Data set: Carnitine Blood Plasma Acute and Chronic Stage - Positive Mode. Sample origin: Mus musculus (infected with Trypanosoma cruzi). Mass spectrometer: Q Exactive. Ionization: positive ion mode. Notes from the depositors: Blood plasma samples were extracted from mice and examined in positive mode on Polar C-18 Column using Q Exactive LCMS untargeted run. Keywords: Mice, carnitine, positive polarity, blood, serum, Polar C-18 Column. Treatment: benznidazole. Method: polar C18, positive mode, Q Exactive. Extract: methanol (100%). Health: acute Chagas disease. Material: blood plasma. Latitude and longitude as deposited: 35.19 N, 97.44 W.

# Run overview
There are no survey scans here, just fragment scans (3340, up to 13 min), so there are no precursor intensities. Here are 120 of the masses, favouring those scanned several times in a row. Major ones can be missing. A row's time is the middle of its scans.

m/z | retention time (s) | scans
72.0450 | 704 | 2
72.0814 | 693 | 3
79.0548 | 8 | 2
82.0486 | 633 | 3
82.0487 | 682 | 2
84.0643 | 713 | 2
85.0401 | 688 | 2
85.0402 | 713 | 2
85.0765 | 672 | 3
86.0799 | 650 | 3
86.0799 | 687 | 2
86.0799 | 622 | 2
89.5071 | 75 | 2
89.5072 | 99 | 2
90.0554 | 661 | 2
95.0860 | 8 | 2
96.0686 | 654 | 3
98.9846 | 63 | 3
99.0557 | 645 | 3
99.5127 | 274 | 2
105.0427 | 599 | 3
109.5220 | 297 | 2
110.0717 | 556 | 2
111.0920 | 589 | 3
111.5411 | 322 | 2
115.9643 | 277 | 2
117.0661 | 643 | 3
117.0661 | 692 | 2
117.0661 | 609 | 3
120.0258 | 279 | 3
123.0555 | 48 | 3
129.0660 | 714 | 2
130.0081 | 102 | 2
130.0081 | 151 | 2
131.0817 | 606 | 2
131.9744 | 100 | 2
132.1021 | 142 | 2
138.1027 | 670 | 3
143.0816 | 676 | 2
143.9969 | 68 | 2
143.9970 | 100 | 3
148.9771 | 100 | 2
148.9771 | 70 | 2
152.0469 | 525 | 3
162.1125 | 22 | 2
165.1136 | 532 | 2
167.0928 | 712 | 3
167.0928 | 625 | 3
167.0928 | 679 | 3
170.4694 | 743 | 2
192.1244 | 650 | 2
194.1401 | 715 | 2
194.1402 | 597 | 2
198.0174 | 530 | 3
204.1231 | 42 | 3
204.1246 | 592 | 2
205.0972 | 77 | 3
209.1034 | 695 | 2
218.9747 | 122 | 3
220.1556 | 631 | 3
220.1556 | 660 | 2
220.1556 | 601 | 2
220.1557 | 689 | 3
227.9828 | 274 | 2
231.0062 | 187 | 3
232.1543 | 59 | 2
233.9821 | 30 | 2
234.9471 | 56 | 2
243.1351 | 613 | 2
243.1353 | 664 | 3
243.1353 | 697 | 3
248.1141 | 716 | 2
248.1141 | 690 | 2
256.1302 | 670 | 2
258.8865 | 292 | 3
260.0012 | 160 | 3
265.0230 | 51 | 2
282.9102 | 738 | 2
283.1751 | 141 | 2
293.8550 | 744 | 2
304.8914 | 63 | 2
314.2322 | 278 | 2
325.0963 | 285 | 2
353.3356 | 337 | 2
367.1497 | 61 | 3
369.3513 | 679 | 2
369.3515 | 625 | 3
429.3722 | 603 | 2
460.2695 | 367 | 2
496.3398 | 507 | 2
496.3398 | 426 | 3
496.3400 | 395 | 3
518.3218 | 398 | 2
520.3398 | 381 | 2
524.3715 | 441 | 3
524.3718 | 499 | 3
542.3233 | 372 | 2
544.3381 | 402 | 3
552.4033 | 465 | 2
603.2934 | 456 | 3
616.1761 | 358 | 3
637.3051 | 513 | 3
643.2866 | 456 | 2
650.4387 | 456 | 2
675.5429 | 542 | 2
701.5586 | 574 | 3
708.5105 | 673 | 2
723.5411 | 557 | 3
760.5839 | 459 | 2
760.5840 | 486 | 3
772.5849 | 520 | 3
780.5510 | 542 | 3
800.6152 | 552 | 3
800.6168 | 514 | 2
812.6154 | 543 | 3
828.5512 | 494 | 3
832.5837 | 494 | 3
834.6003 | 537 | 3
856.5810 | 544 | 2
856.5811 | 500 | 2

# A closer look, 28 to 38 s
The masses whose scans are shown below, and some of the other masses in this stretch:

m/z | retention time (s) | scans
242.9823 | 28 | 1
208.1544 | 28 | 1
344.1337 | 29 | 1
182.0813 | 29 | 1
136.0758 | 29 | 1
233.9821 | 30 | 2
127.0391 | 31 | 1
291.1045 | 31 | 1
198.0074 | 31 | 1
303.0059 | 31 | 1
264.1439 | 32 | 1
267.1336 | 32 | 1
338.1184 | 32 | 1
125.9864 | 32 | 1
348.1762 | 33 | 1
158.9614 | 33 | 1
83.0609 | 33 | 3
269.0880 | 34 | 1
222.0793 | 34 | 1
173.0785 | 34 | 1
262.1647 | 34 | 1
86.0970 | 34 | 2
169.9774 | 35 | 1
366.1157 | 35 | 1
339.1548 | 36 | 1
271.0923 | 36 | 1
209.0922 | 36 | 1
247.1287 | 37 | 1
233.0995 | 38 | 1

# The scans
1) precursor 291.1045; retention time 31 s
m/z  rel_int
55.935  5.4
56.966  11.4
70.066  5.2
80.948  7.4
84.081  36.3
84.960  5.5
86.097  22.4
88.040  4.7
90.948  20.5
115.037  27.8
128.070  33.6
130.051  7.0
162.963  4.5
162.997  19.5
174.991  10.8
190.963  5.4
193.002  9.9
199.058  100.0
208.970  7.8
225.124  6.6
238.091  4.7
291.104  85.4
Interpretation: Small ions: 86.097 C5H12N+, 84.081 C5H10N+, 70.066 C4H8N+. Often a marker: 86.097 (leucine or isoleucine immonium), 84.081 (lysine or pipecolate immonium); isomers are possible. Formula: undetermined. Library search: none.

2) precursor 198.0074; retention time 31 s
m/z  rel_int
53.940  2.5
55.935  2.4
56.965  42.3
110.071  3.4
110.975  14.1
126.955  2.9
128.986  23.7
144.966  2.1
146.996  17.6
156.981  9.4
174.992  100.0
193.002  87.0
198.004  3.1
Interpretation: Likely calcium adduct ion: CaC6H8NO4+.

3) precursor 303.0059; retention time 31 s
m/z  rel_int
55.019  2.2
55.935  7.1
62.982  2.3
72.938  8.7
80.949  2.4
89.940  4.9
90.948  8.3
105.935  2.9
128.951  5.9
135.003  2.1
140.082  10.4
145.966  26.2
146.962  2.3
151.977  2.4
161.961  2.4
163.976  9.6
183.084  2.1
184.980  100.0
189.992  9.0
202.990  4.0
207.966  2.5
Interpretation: Likely inorganic or metal-containing ion.

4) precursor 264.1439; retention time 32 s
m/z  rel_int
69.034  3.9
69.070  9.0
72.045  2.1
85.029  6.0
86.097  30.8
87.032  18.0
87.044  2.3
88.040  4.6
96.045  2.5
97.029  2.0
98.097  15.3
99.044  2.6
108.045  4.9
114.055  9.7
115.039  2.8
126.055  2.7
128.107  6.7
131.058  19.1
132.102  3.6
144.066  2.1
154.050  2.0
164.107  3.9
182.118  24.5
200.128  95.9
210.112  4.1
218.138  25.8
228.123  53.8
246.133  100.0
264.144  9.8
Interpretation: Losses from the precursor: H2O to 246.133, 2 H2O to 228.123, CH2O2 to 218.138, CH2O2 + H2O to 200.128. Peaks explained: 228.123 C11H18NO4+, 200.128 C10H18NO3+, 86.097 C5H12N+. C11H22NO6+; most likely C11H21NO6 as [M+H]+. No structure assigned. Likely class: Carboxylic acids and derivatives.
Chance of each structure for C11H21NO6 [M+H]+: 0.19 CC(C)CC(NCC(=O)C(O)C(O)CO)C(=O)O; 0.06 CC(C)CC(NCC1(O)OCC(O)C1O)C(=O)O (in silico); 0.75 not listed

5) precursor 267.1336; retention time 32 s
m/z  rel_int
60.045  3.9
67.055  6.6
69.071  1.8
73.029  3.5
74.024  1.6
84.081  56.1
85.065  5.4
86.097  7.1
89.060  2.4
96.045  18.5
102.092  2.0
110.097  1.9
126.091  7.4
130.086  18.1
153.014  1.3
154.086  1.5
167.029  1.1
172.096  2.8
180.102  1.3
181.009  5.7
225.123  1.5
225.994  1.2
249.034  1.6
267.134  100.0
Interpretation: C13H19N2O4+; most likely C13H18N2O4 as [M+H]+. No structure assigned. Likely class: Carboxylic acids and derivatives.
Chance of each structure for C13H18N2O4 [M+H]+: 0.12 CC(=O)NC(CCCCn1ccc(=O)cc1)C(=O)O (in silico); 0.03 CC(=O)NC(CCCC[n+]1cccc(O)c1)C(=O)[O-] (in silico); 0.85 not listed

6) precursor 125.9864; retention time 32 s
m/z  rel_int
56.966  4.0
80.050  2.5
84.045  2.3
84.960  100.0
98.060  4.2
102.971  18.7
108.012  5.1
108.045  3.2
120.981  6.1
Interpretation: Likely calcium adduct ion: CaC3H4NO2+.

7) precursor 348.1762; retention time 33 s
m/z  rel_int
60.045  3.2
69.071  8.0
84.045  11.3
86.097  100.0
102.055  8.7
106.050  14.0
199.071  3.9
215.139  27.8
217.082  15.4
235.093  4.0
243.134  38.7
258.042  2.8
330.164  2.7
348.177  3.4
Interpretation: [M+H]+ of C14H25N3O7; a weak lead is Ile-Glu-Ser, CCC(C)C(N)C(=O)NC(CCC(=O)O)C(=O)NC(CO)C(=O)O or something close to it. Likely class: Polypeptides.

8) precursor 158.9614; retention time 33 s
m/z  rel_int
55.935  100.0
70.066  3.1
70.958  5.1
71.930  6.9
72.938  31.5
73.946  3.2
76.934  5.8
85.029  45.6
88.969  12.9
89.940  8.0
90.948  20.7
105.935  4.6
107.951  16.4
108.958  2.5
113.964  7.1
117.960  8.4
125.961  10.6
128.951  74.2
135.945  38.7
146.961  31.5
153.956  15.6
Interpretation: Likely salt cluster ion.

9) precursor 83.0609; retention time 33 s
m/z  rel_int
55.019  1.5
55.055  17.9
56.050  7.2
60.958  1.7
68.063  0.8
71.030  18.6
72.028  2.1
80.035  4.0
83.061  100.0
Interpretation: Losses from the precursor: HCN to 56.050. Small ions: 56.050 C3H6N+, 55.055 C4H7+. Formula: undetermined. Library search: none.

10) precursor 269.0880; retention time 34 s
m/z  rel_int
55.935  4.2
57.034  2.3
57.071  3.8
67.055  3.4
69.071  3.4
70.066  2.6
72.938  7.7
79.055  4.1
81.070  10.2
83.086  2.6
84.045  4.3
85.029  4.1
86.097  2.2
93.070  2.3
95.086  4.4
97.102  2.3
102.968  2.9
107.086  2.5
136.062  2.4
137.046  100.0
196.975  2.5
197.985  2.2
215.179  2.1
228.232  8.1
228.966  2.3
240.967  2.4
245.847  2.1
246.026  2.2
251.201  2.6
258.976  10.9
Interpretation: Assigned product ions: 95.086 C7H11+, 85.029 C4H5O2+, 84.045 C4H6NO+, 81.070 C6H9+, 79.055 C6H7+. C10H13N4O5+; most likely C10H12N4O5 as [M+H]+. No structure assigned.
Chance of each structure for C10H12N4O5 [M+H]+: 0.28 Allopurinol riboside, OCC1OC(n2ncc3c(O)ncnc32)C(O)C1O; 0.05 2-(6-hydroxypurin-9-yl)oxane-3,4,5-triol, Oc1ncnc2c1ncn2C1OCC(O)C(O)C1O; 0.67 not listed

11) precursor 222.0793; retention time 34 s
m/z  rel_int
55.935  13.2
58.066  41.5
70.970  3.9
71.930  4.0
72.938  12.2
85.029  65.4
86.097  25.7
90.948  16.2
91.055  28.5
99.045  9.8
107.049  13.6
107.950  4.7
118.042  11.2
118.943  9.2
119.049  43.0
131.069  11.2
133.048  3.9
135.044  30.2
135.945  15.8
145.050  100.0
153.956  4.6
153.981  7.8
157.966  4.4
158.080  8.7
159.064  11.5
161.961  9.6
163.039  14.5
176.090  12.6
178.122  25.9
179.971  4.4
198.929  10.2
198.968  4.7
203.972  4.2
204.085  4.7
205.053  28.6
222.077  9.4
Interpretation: Losses from the precursor: NH3 to 205.053. Composition C8H16NO4S+; not identified further. This scan alone may not settle the call.

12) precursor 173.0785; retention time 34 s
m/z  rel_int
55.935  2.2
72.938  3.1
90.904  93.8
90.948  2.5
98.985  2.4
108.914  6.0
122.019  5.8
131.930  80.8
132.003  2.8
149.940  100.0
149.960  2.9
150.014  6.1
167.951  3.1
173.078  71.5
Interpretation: Likely inorganic or metal-containing ion. This scan alone may not settle the call.

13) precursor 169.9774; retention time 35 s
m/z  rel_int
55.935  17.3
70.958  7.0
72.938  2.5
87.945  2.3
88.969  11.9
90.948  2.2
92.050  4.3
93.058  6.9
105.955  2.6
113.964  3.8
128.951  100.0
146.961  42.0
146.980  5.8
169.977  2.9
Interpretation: Likely inorganic or metal-containing ion.

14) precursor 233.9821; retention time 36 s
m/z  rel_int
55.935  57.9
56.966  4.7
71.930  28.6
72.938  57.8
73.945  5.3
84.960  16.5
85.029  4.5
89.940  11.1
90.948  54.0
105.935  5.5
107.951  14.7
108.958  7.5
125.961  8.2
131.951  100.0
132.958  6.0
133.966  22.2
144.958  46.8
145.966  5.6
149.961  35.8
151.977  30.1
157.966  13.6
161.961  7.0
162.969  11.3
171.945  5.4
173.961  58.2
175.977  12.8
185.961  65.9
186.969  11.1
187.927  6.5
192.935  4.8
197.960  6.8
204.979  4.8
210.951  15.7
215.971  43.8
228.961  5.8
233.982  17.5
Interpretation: Likely inorganic or metal-containing ion.

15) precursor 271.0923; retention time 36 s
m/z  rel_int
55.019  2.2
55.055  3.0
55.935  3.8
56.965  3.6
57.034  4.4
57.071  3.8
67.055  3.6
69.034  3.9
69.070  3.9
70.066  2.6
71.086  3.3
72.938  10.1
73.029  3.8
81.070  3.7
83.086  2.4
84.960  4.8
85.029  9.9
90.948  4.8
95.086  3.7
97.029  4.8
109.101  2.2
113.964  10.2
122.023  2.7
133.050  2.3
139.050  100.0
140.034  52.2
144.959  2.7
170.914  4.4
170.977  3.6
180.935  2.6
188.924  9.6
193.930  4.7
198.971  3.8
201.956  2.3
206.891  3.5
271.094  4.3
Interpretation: Losses from the precursor: C5H8O4 to 139.050. C11H15N2O6+; most likely C11H14N2O6 as [M+H]+. No structure assigned.
Chance of each structure for C11H14N2O6 [M+H]+: 0.13 1 Beta-ribofuranosylpyridin-4-one 3-carboxamide, NC(=O)c1cn(C2OC(CO)C(O)C2O)ccc1=O; 0.06 NC(=O)c1cccn(C2OC(CO)C(O)C2O)c1=O; 0.81 not listed

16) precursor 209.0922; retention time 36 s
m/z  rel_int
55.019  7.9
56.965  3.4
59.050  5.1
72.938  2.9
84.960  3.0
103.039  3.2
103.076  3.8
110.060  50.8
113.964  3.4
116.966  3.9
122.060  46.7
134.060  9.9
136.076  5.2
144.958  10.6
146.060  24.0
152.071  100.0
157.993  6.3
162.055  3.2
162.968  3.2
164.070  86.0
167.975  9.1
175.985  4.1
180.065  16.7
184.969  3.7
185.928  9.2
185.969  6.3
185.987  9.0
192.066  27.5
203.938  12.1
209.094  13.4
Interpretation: Peaks explained: 192.066 C10H10NO3+, 164.070 C9H10NO2+, 152.071 C8H10NO2+, 146.060 C9H8NO+, 122.060 C7H8NO+, 110.060 C6H8NO+. Composition C10H13N2O3+; not identified further.

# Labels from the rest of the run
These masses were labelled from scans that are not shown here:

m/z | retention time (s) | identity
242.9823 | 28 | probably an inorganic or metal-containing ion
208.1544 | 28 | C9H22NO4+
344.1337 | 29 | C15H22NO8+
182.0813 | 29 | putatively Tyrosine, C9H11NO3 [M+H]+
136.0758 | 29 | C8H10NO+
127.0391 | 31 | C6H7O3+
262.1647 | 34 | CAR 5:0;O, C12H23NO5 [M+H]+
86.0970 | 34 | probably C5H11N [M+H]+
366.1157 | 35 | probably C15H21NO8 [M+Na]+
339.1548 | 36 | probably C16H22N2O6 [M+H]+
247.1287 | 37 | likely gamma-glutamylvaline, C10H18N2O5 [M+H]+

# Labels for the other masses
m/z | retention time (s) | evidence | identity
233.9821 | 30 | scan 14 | probably an inorganic or metal-containing ion
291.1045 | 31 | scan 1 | unknown
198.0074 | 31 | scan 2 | probably a calcium adduct ion
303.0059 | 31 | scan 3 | probably an inorganic or metal-containing ion
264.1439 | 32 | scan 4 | probably C11H21NO6 [M+H]+
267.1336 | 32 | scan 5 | probably C13H18N2O4 [M+H]+
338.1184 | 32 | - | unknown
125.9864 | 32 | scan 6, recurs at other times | probably a calcium adduct ion (perhaps background, or a peak's tail)
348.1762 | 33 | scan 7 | tentatively Ile-Glu-Ser or an isomer, C14H25N3O7 [M+H]+
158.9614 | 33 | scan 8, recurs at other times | probably a salt cluster ion (perhaps background, or a peak's tail)
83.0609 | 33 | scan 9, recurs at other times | unknown (perhaps background, or a peak's tail)
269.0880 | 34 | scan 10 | probably C10H12N4O5 [M+H]+
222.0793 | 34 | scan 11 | probably C8H16NO4S+
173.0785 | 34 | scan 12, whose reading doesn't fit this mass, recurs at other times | unknown (perhaps background, or a peak's tail)
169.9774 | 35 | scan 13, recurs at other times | probably an inorganic or metal-containing ion (perhaps background, or a peak's tail)
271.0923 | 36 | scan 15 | probably C11H14N2O6 [M+H]+
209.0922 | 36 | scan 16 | C10H13N2O3+
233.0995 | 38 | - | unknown